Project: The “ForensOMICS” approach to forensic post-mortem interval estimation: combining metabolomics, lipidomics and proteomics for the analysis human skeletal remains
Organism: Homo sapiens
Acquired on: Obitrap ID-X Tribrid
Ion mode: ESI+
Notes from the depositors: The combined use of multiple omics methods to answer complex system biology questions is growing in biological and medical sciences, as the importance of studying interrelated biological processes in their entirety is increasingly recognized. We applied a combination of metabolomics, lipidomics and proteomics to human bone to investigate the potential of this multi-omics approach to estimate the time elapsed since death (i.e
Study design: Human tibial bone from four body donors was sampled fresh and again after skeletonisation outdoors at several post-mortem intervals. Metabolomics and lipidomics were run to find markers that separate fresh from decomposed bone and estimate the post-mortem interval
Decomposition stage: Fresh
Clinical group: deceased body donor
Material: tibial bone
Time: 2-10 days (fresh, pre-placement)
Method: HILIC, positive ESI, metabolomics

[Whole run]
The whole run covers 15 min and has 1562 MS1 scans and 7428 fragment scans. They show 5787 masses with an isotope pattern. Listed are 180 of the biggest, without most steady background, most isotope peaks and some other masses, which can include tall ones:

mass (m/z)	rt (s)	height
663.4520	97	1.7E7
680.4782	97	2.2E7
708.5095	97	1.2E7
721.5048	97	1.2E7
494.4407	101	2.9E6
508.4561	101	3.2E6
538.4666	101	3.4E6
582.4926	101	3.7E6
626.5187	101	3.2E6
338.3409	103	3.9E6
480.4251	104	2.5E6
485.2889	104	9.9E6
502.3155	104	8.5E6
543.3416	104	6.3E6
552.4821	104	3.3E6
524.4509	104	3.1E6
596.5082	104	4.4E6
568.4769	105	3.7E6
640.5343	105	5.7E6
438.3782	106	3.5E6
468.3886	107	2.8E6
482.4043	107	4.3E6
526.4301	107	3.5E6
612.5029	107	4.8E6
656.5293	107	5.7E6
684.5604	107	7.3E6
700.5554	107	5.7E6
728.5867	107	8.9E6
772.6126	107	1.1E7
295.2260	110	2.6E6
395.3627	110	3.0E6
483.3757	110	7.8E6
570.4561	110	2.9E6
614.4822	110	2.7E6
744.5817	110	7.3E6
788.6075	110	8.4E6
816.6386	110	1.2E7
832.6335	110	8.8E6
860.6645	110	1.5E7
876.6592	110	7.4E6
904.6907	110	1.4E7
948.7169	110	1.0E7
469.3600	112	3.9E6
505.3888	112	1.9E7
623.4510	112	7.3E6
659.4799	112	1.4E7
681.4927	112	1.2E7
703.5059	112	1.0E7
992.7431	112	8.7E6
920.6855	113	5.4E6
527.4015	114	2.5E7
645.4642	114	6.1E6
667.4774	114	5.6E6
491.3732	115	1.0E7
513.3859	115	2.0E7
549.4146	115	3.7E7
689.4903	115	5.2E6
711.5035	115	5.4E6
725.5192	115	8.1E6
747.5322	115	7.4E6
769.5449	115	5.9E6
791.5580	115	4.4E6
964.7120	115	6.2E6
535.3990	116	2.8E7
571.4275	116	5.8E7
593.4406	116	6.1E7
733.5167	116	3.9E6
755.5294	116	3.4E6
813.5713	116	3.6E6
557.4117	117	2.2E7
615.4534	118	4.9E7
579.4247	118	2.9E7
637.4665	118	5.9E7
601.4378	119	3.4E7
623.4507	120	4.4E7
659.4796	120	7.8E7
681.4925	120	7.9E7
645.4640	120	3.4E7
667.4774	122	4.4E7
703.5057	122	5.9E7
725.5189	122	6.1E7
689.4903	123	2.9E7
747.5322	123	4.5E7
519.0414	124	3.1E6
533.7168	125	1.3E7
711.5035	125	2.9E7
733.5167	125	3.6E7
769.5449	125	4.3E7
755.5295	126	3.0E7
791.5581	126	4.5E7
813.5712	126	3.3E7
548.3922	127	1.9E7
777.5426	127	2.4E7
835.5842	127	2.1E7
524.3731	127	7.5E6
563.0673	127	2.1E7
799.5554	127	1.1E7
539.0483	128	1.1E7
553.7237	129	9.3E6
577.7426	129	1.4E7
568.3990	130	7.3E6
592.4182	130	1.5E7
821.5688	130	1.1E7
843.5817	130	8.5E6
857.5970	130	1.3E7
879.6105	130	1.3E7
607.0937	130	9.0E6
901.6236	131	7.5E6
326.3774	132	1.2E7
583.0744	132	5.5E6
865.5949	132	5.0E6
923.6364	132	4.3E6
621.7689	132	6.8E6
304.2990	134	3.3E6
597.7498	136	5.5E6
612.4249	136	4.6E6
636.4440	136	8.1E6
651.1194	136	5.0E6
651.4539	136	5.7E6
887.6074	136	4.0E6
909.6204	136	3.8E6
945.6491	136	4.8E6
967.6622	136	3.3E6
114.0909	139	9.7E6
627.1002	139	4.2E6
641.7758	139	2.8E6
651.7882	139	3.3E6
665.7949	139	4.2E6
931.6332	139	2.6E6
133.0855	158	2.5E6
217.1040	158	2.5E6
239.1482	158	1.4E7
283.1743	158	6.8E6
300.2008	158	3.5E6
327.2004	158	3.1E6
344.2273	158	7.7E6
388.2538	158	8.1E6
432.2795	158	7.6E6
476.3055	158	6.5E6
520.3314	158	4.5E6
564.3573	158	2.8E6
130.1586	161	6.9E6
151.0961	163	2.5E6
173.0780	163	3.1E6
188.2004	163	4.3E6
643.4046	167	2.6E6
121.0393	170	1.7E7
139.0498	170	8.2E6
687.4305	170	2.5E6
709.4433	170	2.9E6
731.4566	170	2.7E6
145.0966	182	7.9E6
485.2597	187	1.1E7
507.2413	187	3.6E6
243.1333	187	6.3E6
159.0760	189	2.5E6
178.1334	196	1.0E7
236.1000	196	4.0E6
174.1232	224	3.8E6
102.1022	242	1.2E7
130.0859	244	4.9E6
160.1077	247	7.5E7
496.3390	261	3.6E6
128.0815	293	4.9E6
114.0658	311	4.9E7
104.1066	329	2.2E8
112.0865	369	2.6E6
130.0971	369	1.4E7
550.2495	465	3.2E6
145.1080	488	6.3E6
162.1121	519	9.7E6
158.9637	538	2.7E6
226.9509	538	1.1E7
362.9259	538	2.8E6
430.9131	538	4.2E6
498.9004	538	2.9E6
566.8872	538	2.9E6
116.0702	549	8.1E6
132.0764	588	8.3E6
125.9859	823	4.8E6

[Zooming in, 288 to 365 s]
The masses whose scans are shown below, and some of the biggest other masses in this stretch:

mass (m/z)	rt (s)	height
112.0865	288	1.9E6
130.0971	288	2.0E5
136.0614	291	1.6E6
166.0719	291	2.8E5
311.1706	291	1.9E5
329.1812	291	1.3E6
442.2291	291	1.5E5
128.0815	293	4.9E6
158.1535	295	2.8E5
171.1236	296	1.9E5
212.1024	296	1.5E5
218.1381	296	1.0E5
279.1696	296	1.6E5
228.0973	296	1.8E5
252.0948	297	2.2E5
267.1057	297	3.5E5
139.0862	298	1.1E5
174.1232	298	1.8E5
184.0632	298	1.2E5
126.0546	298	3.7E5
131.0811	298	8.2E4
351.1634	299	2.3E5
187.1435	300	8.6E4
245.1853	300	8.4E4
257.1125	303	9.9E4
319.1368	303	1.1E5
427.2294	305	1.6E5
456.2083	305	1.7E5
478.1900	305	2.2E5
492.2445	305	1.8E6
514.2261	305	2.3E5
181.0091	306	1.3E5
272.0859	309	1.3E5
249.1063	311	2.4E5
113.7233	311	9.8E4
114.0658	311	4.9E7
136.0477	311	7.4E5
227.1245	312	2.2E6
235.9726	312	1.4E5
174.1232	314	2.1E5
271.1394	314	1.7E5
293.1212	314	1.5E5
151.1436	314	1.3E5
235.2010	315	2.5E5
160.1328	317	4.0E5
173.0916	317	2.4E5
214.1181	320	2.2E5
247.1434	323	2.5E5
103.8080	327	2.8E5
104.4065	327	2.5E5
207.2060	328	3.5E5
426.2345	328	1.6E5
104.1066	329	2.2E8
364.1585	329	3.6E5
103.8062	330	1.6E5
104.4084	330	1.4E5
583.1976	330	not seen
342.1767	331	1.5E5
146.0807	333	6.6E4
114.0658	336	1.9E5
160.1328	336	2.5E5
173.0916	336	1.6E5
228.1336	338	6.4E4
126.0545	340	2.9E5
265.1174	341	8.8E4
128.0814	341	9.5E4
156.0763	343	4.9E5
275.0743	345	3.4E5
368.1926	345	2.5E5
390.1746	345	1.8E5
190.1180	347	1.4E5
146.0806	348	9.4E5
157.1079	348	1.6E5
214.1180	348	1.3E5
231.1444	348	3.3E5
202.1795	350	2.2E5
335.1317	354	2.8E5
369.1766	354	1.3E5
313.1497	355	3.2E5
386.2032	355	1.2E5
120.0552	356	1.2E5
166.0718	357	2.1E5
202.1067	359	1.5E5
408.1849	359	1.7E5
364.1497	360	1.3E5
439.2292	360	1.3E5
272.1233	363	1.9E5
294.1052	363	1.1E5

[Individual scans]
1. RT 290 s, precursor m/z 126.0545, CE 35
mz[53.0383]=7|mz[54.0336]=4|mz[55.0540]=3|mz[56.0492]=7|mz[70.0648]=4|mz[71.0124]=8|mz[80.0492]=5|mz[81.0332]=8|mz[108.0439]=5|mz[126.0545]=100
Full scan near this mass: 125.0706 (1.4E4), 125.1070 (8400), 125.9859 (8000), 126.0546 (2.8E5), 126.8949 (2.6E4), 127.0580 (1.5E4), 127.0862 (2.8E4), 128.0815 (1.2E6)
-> Ion C6H8NO2+, likely [M+H]+ of C6H7NO2; structure open.
Candidates for C6H7NO2 [M+H]+, with the chance of each: 2-methyl-4H-1,4-oxazepin-5-one, CC1=CNC(=O)C=CO1 0.06; Cc1occc(=O)c1N (in silico) 0.04; Cc1c(N)occc1=O (in silico) 0.03; not listed 0.87
Peaks: 53.0383 = C4H5+ (loss of C2H3NO2); 54.0336 = C3H4N+ (loss of C3H4O2); 55.0540 = C4H7+ (loss of C2HNO2); 56.0492 = C3H6N+ (loss of C3H2O2); 70.0648 = C4H8N+ (loss of C2O2); 71.0124 = C3H3O2+ (loss of C3H5N); 80.0492 = C5H6N+ (loss of CH2O2); 81.0332 = C5H5O+ (loss of CH3NO); 108.0439 = C6H6NO+ (loss of H2O); 126.0545 = precursor

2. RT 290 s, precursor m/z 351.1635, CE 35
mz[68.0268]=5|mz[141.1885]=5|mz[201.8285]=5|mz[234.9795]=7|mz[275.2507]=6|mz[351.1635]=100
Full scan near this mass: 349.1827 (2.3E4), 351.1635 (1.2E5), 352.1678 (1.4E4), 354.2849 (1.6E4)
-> Ion formula C14H24N4NaO5+; adduct and structure open. This ion alone may not settle the call.

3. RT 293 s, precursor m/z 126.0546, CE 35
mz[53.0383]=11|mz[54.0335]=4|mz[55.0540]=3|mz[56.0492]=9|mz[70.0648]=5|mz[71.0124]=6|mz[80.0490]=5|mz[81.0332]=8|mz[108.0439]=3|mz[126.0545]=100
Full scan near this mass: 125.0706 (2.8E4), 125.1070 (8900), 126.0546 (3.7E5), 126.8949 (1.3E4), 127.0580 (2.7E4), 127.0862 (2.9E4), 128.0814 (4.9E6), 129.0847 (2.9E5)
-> Ion C6H8NO2+, likely [M+H]+ of C6H7NO2; structure open.
Candidates for C6H7NO2 [M+H]+, with the chance of each: 2-methyl-4H-1,4-oxazepin-5-one, CC1=CNC(=O)C=CO1 0.06; Cc1occc(=O)c1N (in silico) 0.04; Cc1c(N)occc1=O (in silico) 0.03; not listed 0.87
Peaks: 53.0383 = C4H5+ (loss of C2H3NO2); 54.0335 = C3H4N+ (loss of C3H4O2); 55.0540 = C4H7+ (loss of C2HNO2); 56.0492 = C3H6N+ (loss of C3H2O2); 70.0648 = C4H8N+ (loss of C2O2); 71.0124 = C3H3O2+ (loss of C3H5N); 80.0490 = C5H6N+ (loss of CH2O2); 81.0332 = C5H5O+ (loss of CH3NO); 108.0439 = C6H6NO+ (loss of H2O); 126.0545 = precursor

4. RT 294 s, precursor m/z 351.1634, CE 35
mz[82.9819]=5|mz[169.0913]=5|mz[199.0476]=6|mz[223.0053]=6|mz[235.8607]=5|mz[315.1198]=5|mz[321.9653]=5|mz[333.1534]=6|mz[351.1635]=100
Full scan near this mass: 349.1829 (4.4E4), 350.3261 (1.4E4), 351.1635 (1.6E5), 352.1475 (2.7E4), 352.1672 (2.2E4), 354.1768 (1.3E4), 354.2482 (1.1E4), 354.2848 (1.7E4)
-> Ion formula C14H24N4NaO5+; adduct and structure open. This ion alone may not settle the call.

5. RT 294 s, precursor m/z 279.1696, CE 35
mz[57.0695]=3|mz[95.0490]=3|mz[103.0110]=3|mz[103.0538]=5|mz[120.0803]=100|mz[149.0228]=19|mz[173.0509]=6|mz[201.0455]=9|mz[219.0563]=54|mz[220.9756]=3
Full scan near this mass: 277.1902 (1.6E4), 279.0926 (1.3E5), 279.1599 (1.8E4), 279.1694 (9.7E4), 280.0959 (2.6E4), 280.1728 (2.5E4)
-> Ion formula probably C15H23N2O3+. The spectrum may be mixed.
Peaks: 103.0538 = C8H7+; 120.0803 = C8H10N+; 149.0228 = C8H5O3+

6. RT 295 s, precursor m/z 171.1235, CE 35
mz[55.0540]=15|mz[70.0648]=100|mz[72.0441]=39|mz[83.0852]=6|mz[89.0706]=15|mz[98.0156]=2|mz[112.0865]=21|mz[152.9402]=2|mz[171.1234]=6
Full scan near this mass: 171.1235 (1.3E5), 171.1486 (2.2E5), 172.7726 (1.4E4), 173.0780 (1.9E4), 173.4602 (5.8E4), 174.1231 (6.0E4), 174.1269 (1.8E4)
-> Ion C7H15N4O+, likely [M+H]+ of C7H14N4O; structure open. The spectrum may be mixed.
Candidates for C7H14N4O [M+H]+, with the chance of each: CC(=O)NC1CCCN1C(=N)N (in silico) 0.14; CC(=O)NCCC1CN=C(N)N1 0.06; CNC(=O)C1CCCN1C(=N)N (in silico) 0.03; N=C(N)N1CCCC1CC(N)=O (in silico) 0.03; not listed 0.74
Peaks: 55.0540 = C4H7+; 70.0648 = C4H8N+; 72.0441 = C3H6NO+ (loss of C4H9N3); 89.0706 = C3H9N2O+ (loss of C4H6N2); 112.0865 = C5H10N3+ (loss of C2H5NO); 171.1234 = precursor

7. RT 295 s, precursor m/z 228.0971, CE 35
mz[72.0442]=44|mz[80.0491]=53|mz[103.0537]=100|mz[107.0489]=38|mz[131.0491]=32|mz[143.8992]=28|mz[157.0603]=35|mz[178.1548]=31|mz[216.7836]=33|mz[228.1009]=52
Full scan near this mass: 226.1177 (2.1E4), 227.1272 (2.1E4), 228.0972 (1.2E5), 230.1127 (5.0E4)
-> Ion formula probably C9H14N3O4+.
Peaks: 72.0442 = C3H6NO+; 80.0491 = C5H6N+; 103.0537 = C8H7+; 107.0489 = C7H7O+; 157.0603 = C6H9N2O3+ (loss of C3H5NO)

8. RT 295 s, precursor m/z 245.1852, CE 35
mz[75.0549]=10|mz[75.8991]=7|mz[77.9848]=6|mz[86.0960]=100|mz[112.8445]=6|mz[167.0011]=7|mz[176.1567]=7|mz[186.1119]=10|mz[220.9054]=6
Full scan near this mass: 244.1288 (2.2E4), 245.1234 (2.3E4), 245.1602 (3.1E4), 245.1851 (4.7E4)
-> Ion formula C12H25N2O3+; adduct and structure open. Likely class: Carboxylic acids and derivatives.
Candidates for C12H24N2O3 [M+H]+, with the chance of each: Leucylleucine, CC(C)CC(N)C(=O)NC(CC(C)C)C(=O)O 0.06; H-Leu-Ile-OH, CCC(C)C(NC(=O)C(N)CC(C)C)C(=O)O 0.04; H-Ile-Leu-OH, CCC(C)C(N)C(=O)NC(CC(C)C)C(=O)O 0.04; CCN(CC)CCC(=O)NC(C(=O)O)C(C)C (in silico) 0.04; not listed 0.82
Peaks: 75.0549 = C2H7N2O+; 86.0960 = C5H12N+; 186.1119 = C9H16NO3+ (loss of C3H9N)

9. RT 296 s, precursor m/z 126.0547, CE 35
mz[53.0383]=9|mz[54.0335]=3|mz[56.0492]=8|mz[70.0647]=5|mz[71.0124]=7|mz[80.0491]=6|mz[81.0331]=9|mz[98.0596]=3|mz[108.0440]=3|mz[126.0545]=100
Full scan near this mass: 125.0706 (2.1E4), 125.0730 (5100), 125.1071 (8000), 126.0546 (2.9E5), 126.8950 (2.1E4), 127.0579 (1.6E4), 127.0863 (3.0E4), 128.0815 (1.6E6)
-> Ion C6H8NO2+, likely [M+H]+ of C6H7NO2; structure open.
Candidates for C6H7NO2 [M+H]+, with the chance of each: 2-methyl-4H-1,4-oxazepin-5-one, CC1=CNC(=O)C=CO1 0.06; Cc1occc(=O)c1N (in silico) 0.04; Cc1c(N)occc1=O (in silico) 0.03; not listed 0.87
Peaks: 53.0383 = C4H5+ (loss of C2H3NO2); 54.0335 = C3H4N+ (loss of C3H4O2); 56.0492 = C3H6N+ (loss of C3H2O2); 70.0647 = C4H8N+ (loss of C2O2); 71.0124 = C3H3O2+ (loss of C3H5N); 80.0491 = C5H6N+ (loss of CH2O2); 81.0331 = C5H5O+ (loss of CH3NO); 98.0596 = C5H8NO+ (loss of CO); 108.0440 = C6H6NO+ (loss of H2O); 126.0545 = precursor

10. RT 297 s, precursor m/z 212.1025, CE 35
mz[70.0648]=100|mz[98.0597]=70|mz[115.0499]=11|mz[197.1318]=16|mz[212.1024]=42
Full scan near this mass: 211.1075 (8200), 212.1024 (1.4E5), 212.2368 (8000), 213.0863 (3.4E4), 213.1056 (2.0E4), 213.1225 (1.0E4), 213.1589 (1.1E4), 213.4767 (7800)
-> Ion formula C9H14N3O3+; adduct and structure open.
Peaks: 70.0648 = C4H8N+; 98.0597 = C5H8NO+; 115.0499 = C4H7N2O2+ (loss of C5H7NO); 212.1024 = precursor

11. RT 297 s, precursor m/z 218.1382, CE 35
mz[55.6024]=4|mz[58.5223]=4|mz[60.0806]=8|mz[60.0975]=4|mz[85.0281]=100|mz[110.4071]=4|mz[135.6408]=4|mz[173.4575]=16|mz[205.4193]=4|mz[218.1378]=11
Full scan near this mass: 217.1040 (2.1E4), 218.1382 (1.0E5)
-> Ion formula C10H20NO4+; adduct and structure open.
Peaks: 60.0806 = C3H10N+; 85.0281 = C4H5O2+; 218.1378 = precursor

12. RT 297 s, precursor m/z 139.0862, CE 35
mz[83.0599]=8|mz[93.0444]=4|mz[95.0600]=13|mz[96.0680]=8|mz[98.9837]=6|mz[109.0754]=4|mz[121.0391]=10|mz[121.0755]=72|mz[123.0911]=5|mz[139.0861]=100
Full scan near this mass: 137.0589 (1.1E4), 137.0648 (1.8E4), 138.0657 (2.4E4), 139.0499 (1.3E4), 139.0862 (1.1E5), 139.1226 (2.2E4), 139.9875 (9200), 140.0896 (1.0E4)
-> Ion formula C7H11N2O+; adduct and structure open.
Peaks: 83.0599 = C4H7N2+ (loss of C3H4O); 93.0444 = C5H5N2+ (loss of C2H6O); 95.0600 = C5H7N2+ (loss of C2H4O); 109.0754 = C6H9N2+ (loss of CH2O); 121.0755 = C7H9N2+ (loss of H2O); 139.0861 = precursor

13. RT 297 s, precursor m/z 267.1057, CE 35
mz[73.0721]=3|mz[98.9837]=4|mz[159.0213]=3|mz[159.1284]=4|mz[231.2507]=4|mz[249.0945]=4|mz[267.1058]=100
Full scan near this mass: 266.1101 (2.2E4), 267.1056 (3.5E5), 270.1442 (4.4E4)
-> Ion formula C9H16N4NaO4+; adduct and structure open. This ion alone may not settle the call.

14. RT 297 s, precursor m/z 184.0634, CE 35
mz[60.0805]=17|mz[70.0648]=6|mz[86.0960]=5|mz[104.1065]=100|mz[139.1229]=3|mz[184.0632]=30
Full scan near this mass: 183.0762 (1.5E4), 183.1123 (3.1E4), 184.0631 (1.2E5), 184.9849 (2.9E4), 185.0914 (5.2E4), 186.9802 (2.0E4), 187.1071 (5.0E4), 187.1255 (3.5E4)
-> Likely choline sulfate, C[N+](C)(C)CCOS(=O)(=O)[O-] (C5H13NO4S, [M+H]+). Likely class: Organic sulfuric acids and derivatives.
Candidates for C5H13NO4S [M+H]+, with the chance of each: choline sulfate, C[N+](C)(C)CCOS(=O)(=O)[O-] 0.82; not listed 0.18
Peaks: 60.0805 = C3H10N+ protonated trimethylamine; 70.0648 = C4H8N+; 86.0960 = C5H12N+ (loss of H2O4S); 104.1065 = C5H14NO+ choline; 184.0632 = precursor

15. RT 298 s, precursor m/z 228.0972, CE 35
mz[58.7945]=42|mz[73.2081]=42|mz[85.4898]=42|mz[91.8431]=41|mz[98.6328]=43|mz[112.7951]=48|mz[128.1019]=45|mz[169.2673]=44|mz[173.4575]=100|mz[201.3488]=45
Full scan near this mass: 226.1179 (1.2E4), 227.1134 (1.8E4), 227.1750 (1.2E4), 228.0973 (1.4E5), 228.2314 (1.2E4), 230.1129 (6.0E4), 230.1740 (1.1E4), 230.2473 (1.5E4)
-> Ion formula probably C9H14N3O4+. A better scan would help confirm this. Much of the strong signal is not assigned to this ion.

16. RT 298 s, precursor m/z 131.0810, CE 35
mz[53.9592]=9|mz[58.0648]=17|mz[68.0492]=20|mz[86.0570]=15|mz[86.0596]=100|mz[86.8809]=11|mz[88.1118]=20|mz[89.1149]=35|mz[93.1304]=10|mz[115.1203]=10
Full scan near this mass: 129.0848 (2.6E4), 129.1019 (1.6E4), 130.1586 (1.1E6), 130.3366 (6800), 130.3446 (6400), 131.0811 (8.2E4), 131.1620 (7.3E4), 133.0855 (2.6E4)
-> Ion C5H11N2O2+, likely [M+H]+ of C5H10N2O2; structure open. Likely class: Carboxylic acids and derivatives.
Candidates for C5H10N2O2 [M+H]+, with the chance of each: NC1CNC(C(=O)O)C1 0.14; 3-Amino-proline, NC1CCNC1C(=O)O 0.05; N-(4-hydroxypyrrolidin-2-yl)formamide, O=CNC1CC(O)CN1 0.03; not listed 0.78
Peaks: 58.0648 = C3H8N+ (loss of C2H3NO2); 68.0492 = C4H6N+ (loss of CH5NO2); 86.0596 = C4H8NO+ (loss of CH3NO)

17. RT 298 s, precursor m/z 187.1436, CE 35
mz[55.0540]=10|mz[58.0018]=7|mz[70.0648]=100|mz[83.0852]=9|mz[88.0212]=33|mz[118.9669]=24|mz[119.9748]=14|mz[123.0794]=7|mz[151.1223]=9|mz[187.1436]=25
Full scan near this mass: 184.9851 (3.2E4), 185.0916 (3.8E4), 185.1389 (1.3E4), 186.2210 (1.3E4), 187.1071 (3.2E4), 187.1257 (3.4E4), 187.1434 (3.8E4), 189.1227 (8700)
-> Ion C9H19N2O2+, likely [M+H]+ of C9H18N2O2; structure open. The spectrum may be mixed.
Peaks: 55.0540 = C4H7+; 70.0648 = C4H8N+; 83.0852 = C6H11+; 123.0794 = C8H11O+; 151.1223 = C9H15N2+ (loss of 2 H2O); 187.1436 = precursor

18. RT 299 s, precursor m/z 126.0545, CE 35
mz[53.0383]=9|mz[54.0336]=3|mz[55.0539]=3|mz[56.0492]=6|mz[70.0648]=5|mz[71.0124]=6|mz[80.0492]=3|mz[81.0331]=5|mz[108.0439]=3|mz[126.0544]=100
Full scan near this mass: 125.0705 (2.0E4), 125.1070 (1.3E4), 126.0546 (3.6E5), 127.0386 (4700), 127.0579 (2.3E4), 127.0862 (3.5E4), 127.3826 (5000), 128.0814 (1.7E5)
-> Ion C6H8NO2+, likely [M+H]+ of C6H7NO2; structure open.
Candidates for C6H7NO2 [M+H]+, with the chance of each: 2-methyl-4H-1,4-oxazepin-5-one, CC1=CNC(=O)C=CO1 0.06; Cc1occc(=O)c1N (in silico) 0.04; Cc1c(N)occc1=O (in silico) 0.03; not listed 0.87
Peaks: 53.0383 = C4H5+ (loss of C2H3NO2); 54.0336 = C3H4N+ (loss of C3H4O2); 55.0539 = C4H7+ (loss of C2HNO2); 56.0492 = C3H6N+ (loss of C3H2O2); 70.0648 = C4H8N+ (loss of C2O2); 71.0124 = C3H3O2+ (loss of C3H5N); 80.0492 = C5H6N+ (loss of CH2O2); 81.0331 = C5H5O+ (loss of CH3NO); 108.0439 = C6H6NO+ (loss of H2O); 126.0544 = precursor

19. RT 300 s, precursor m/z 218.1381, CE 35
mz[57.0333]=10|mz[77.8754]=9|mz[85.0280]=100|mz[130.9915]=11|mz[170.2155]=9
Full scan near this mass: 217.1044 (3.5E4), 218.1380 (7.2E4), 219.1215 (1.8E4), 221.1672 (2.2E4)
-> Ion formula C10H20NO4+; adduct and structure open.
Peaks: 57.0333 = C3H5O+; 85.0280 = C4H5O2+

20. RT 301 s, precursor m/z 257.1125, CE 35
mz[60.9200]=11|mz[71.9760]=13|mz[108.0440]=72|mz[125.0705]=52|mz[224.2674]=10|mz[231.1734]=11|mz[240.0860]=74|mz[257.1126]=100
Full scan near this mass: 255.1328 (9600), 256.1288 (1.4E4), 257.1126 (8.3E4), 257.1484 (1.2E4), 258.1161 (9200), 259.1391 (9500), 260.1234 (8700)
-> Ion C11H17N2O5+, likely [M+H]+ of C11H16N2O5; structure open. Likely class: Organooxygen compounds.
Candidates for C11H16N2O5 [M+H]+, with the chance of each: 1-(beta-Ribofuranosyl)-1,4-dihydronicotinamide, NC(=O)C1=CN(C2OC(CO)C(O)C2O)C=CC1 0.47; O=C(NC1OC(CO)C(O)C1O)C1C=CC=NC1 0.03; not listed 0.50
Peaks: 108.0440 = C6H6NO+; 125.0705 = C6H9N2O+; 240.0860 = C11H14NO5+ (loss of NH3); 257.1126 = precursor

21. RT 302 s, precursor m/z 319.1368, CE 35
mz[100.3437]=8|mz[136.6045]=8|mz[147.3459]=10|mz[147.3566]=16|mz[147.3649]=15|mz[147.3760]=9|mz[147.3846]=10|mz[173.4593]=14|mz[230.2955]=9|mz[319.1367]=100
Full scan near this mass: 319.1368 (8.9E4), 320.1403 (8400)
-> Ion formula C13H20N4NaO4+; adduct and structure open. This ion alone may not settle the call.

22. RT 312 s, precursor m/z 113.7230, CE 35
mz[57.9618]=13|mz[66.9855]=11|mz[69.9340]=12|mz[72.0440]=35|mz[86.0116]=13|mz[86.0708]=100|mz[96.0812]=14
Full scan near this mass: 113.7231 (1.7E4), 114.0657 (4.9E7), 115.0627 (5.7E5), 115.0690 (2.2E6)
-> Unassigned. The spectrum may be mixed.

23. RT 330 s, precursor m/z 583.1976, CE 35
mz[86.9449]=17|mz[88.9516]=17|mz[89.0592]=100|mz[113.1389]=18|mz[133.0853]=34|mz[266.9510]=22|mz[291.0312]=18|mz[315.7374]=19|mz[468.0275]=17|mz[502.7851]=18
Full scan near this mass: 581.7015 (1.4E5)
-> Unassigned.

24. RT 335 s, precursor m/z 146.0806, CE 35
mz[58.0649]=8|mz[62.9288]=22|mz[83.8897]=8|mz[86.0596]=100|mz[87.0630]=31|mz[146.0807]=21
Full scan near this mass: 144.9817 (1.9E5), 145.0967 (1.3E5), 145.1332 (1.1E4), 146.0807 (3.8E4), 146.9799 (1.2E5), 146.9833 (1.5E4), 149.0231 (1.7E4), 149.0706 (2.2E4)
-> Ion C6H12NO3+, likely [M+H]+ of C6H11NO3; structure open.
Peaks: 58.0649 = C3H8N+ (loss of C3H4O3); 86.0596 = C4H8NO+ (loss of C2H4O2); 146.0807 = precursor

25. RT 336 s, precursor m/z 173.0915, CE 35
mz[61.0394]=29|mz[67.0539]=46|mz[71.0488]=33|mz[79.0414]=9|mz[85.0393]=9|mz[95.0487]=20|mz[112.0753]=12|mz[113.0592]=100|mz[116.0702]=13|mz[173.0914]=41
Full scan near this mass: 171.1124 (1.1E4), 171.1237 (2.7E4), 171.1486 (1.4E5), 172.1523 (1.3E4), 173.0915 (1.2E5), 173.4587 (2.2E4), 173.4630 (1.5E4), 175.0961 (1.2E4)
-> Ion C7H13N2O3+, likely [M+H]+ of C7H12N2O3; structure open.
Peaks: 67.0539 = C5H7+; 71.0488 = C4H7O+; 85.0393 = C3H5N2O+ (loss of C4H8O2); 95.0487 = C6H7O+ (loss of CH6N2O2); 112.0753 = C6H10NO+ (loss of CH3NO2); 113.0592 = C6H9O2+ (loss of CH4N2O); 116.0702 = C5H10NO2+ (loss of C2H3NO); 173.0914 = precursor

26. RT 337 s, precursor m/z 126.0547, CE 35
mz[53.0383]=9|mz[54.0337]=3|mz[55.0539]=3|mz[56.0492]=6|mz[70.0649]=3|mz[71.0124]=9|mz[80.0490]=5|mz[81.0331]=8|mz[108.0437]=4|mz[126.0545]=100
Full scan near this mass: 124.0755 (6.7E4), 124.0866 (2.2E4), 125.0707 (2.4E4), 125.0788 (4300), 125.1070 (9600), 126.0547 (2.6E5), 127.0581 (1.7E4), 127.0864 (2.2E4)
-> Ion C6H8NO2+, likely [M+H]+ of C6H7NO2; structure open.
Candidates for C6H7NO2 [M+H]+, with the chance of each: 2-methyl-4H-1,4-oxazepin-5-one, CC1=CNC(=O)C=CO1 0.06; Cc1occc(=O)c1N (in silico) 0.04; Cc1c(N)occc1=O (in silico) 0.03; not listed 0.87
Peaks: 53.0383 = C4H5+ (loss of C2H3NO2); 54.0337 = C3H4N+ (loss of C3H4O2); 55.0539 = C4H7+ (loss of C2HNO2); 56.0492 = C3H6N+ (loss of C3H2O2); 70.0649 = C4H8N+ (loss of C2O2); 71.0124 = C3H3O2+ (loss of C3H5N); 80.0490 = C5H6N+ (loss of CH2O2); 81.0331 = C5H5O+ (loss of CH3NO); 108.0437 = C6H6NO+ (loss of H2O); 126.0545 = precursor

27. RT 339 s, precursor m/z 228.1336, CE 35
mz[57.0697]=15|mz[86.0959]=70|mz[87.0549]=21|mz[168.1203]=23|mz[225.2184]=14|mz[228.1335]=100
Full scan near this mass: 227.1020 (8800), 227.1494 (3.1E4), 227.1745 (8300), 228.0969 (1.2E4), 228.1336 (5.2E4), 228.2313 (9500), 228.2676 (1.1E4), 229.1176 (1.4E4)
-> Ion formula C10H18N3O3+; adduct and structure open. This ion alone may not settle the call.
Peaks: 57.0697 = C4H9+; 86.0959 = C5H12N+; 87.0549 = C3H7N2O+; 228.1335 = precursor

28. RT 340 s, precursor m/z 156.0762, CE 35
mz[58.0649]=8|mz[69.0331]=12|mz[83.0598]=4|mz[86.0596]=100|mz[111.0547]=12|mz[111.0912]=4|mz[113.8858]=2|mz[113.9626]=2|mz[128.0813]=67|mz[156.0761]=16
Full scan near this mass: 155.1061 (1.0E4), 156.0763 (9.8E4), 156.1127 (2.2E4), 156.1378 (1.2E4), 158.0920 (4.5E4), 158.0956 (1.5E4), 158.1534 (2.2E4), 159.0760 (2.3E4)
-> Ion formula C6H10N3O2+; adduct and structure open.
Peaks: 58.0649 = C3H8N+ (loss of C3H2N2O2); 69.0331 = C4H5O+ (loss of C2H5N3O); 83.0598 = C4H7N2+ (loss of C2H3NO2); 86.0596 = C4H8NO+ (loss of C2H2N2O); 111.0547 = C5H7N2O+ (loss of CH3NO); 128.0813 = C5H10N3O+ (loss of CO); 156.0761 = precursor

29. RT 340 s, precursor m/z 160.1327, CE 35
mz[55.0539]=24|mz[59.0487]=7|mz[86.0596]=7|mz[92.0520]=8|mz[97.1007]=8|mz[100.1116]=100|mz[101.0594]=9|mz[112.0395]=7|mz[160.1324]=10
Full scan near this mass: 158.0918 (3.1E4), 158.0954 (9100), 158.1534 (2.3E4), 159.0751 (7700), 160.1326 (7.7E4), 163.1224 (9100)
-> Ion formula C8H18NO2+; adduct and structure open.
Peaks: 55.0539 = C4H7+; 59.0487 = C3H7O+; 86.0596 = C4H8NO+ (loss of C4H10O); 97.1007 = C7H13+ (loss of CH5NO2); 100.1116 = C6H14N+ (loss of C2H4O2); 101.0594 = C5H9O2+ (loss of C3H9N); 160.1324 = precursor

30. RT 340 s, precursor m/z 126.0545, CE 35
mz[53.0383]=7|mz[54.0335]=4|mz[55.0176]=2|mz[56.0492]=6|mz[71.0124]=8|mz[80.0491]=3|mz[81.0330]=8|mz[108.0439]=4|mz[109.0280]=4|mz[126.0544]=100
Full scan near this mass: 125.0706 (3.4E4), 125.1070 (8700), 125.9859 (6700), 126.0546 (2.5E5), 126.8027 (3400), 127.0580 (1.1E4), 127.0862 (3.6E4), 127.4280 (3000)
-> Ion formula C6H8NO2+; adduct and structure open.
Peaks: 53.0383 = C4H5+ (loss of C2H3NO2); 54.0335 = C3H4N+ (loss of C3H4O2); 55.0176 = C3H3O+ (loss of C3H5NO); 56.0492 = C3H6N+ (loss of C3H2O2); 71.0124 = C3H3O2+ (loss of C3H5N); 80.0491 = C5H6N+ (loss of CH2O2); 81.0330 = C5H5O+ (loss of CH3NO); 108.0439 = C6H6NO+ (loss of H2O); 109.0280 = C6H5O2+ (loss of NH3); 126.0544 = precursor

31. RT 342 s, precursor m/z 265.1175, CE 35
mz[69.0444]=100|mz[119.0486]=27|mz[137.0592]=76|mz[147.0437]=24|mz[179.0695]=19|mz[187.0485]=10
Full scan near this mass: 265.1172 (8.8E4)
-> Ion formula C13H17N2O4+; adduct and structure open.
Peaks: 69.0444 = C3H5N2+; 119.0486 = C8H7O+; 137.0592 = C8H9O2+; 147.0437 = C9H7O2+; 179.0695 = C10H11O3+ (loss of C3H6N2O); 187.0485 = C10H7N2O2+

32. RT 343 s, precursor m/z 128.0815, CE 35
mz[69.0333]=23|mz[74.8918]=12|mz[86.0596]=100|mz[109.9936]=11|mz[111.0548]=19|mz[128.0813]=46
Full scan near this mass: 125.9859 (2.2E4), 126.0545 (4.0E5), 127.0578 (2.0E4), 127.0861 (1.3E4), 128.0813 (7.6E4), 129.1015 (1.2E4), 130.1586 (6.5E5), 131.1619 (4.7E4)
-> Ion formula C5H10N3O+; adduct and structure open.
Peaks: 69.0333 = C4H5O+ (loss of CH5N3); 86.0596 = C4H8NO+ (loss of CH2N2); 111.0548 = C5H7N2O+ (loss of NH3); 128.0813 = precursor

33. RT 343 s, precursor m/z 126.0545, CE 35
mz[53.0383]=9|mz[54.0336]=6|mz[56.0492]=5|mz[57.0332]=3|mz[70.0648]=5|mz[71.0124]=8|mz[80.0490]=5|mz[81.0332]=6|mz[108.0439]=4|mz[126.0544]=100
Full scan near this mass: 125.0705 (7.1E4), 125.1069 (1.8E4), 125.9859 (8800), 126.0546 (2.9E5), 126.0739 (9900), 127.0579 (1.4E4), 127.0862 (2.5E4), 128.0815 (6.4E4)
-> Ion formula C6H8NO2+; adduct and structure open.
Peaks: 53.0383 = C4H5+ (loss of C2H3NO2); 54.0336 = C3H4N+ (loss of C3H4O2); 56.0492 = C3H6N+ (loss of C3H2O2); 57.0332 = C3H5O+ (loss of C3H3NO); 70.0648 = C4H8N+ (loss of C2O2); 71.0124 = C3H3O2+ (loss of C3H5N); 80.0490 = C5H6N+ (loss of CH2O2); 81.0332 = C5H5O+ (loss of CH3NO); 108.0439 = C6H6NO+ (loss of H2O); 126.0544 = precursor

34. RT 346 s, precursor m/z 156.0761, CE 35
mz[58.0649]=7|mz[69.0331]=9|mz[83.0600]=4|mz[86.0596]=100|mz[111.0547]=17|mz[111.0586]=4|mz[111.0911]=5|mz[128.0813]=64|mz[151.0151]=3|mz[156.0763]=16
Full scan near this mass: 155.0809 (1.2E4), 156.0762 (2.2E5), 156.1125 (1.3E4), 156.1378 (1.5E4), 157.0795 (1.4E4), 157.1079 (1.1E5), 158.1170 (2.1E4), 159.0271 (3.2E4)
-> Ion formula C6H10N3O2+; adduct and structure open.
Peaks: 58.0649 = C3H8N+ (loss of C3H2N2O2); 69.0331 = C4H5O+ (loss of C2H5N3O); 86.0596 = C4H8NO+ (loss of C2H2N2O); 111.0547 = C5H7N2O+ (loss of CH3NO); 128.0813 = C5H10N3O+ (loss of CO); 156.0763 = precursor

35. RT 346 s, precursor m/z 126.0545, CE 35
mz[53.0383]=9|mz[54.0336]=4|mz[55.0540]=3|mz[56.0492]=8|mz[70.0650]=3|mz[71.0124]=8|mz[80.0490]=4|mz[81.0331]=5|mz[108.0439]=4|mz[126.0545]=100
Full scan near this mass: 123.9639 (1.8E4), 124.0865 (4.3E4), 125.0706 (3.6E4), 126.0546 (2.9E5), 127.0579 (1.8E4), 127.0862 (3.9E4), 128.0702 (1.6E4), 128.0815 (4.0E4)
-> Ion formula C6H8NO2+; adduct and structure open.
Peaks: 53.0383 = C4H5+ (loss of C2H3NO2); 54.0336 = C3H4N+ (loss of C3H4O2); 55.0540 = C4H7+ (loss of C2HNO2); 56.0492 = C3H6N+ (loss of C3H2O2); 70.0650 = C4H8N+ (loss of C2O2); 71.0124 = C3H3O2+ (loss of C3H5N); 80.0490 = C5H6N+ (loss of CH2O2); 81.0331 = C5H5O+ (loss of CH3NO); 108.0439 = C6H6NO+ (loss of H2O); 126.0545 = precursor

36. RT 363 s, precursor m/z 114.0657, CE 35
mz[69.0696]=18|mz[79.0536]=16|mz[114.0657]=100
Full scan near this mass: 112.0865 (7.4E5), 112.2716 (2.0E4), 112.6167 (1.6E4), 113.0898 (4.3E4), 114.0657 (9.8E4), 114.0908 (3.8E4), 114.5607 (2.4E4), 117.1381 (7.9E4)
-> Ion formula probably C4H8N3O+.

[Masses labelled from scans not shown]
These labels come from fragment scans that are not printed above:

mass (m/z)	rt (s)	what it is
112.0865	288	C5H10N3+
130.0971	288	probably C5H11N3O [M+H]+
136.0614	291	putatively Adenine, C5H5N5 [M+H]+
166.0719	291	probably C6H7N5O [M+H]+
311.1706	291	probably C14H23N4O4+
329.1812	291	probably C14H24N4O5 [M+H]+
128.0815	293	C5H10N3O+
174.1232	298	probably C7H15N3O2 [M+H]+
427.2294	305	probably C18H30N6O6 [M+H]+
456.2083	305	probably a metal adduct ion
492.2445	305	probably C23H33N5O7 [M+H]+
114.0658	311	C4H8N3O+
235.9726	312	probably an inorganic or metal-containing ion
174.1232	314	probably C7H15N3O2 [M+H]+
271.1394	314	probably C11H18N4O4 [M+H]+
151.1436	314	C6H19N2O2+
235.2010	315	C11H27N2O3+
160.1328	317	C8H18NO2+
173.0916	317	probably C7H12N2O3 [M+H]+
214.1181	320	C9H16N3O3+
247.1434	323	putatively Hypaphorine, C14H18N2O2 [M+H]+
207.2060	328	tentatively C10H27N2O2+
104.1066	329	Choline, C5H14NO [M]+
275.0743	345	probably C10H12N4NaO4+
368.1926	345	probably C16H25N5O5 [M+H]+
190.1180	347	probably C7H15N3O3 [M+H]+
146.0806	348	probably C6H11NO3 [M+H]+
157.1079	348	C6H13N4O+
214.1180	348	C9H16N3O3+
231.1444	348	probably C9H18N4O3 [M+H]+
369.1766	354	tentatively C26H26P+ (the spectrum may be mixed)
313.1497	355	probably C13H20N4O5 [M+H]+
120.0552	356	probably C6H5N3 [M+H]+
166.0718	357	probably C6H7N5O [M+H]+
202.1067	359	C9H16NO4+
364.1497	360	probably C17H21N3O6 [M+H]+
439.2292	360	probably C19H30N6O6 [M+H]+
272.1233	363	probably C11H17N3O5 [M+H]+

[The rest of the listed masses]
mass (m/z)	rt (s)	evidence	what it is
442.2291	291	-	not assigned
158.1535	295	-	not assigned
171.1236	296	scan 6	probably C7H14N4O [M+H]+ (the spectrum may be mixed)
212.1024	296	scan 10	C9H14N3O3+
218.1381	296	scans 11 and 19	C10H20NO4+
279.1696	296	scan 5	tentatively C15H23N2O3+ (the spectrum may be mixed)
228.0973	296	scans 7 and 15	tentatively C9H14N3O4+
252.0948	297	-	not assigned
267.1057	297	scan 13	probably C9H16N4NaO4+
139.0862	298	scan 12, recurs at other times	C7H11N2O+ (perhaps background, or a peak's tail)
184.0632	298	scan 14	likely choline sulfate, C5H13NO4S [M+H]+
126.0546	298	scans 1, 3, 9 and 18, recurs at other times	probably C6H7NO2 [M+H]+ (perhaps background, or a peak's tail)
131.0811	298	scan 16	probably C5H10N2O2 [M+H]+
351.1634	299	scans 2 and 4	probably C14H24N4NaO5+
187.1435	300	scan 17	probably C9H18N2O2 [M+H]+ (the spectrum may be mixed)
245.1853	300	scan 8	C12H25N2O3+
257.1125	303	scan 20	probably C11H16N2O5 [M+H]+
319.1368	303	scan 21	probably C13H20N4NaO4+
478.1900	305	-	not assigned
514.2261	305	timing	probably [M+Na]+ of the molecule that gives 492.2445 (C23H33N5O7)
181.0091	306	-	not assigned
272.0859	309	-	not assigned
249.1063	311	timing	probably [2M+Na]+ of the molecule that gives 114.0658 (C4H7N3O)
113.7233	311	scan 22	not assigned
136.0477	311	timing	probably [M+Na]+ of the molecule that gives 114.0658 (C4H7N3O)
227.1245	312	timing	probably [2M+H]+ of the molecule that gives 114.0658 (C4H7N3O)
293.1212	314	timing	probably [M+Na]+ of the molecule that gives 271.1394 (C11H18N4O4)
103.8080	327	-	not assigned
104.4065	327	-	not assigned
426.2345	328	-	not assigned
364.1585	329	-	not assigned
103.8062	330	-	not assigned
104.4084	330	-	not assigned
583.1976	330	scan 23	not assigned
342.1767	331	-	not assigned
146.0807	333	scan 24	probably C6H11NO3 [M+H]+
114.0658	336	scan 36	tentatively C4H8N3O+
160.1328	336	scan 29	C8H18NO2+
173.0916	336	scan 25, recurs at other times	probably C7H12N2O3 [M+H]+ (perhaps background, or a peak's tail)
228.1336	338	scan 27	probably C10H18N3O3+
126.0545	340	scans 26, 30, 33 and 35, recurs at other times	probably C6H7NO2 [M+H]+ (perhaps background, or a peak's tail)
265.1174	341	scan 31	C13H17N2O4+
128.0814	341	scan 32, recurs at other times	C5H10N3O+ (perhaps background, or a peak's tail)
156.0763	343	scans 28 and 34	C6H10N3O2+
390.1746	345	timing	probably [M+Na]+ of the molecule that gives 368.1926 (C16H25N5O5)
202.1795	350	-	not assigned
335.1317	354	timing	probably [M+Na]+ of the molecule that gives 313.1497 (C13H20N4O5)
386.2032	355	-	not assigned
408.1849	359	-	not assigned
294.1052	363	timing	probably [M+Na]+ of the molecule that gives 272.1233 (C11H17N3O5)

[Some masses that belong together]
- At 305 s, 2 masses probably come from one molecule, C23H33N5O7: 492.2445 [M+H]+ and 514.2261 [M+Na]+.
- At 311 s, 4 masses probably come from one molecule, C4H7N3O: 114.0658 [M+H]+, 136.0477 [M+Na]+, 227.1245 [2M+H]+ and 249.1063 [2M+Na]+.
- At 314 s, 2 masses probably come from one molecule, C11H18N4O4: 271.1394 [M+H]+ and 293.1212 [M+Na]+.
- At 345 s, 2 masses probably come from one molecule, C16H25N5O5: 368.1926 [M+H]+ and 390.1746 [M+Na]+.
- At 355 s, 2 masses probably come from one molecule, C13H20N4O5: 313.1497 [M+H]+ and 335.1317 [M+Na]+.
- At 363 s, 2 masses probably come from one molecule, C11H17N3O5: 272.1233 [M+H]+ and 294.1052 [M+Na]+.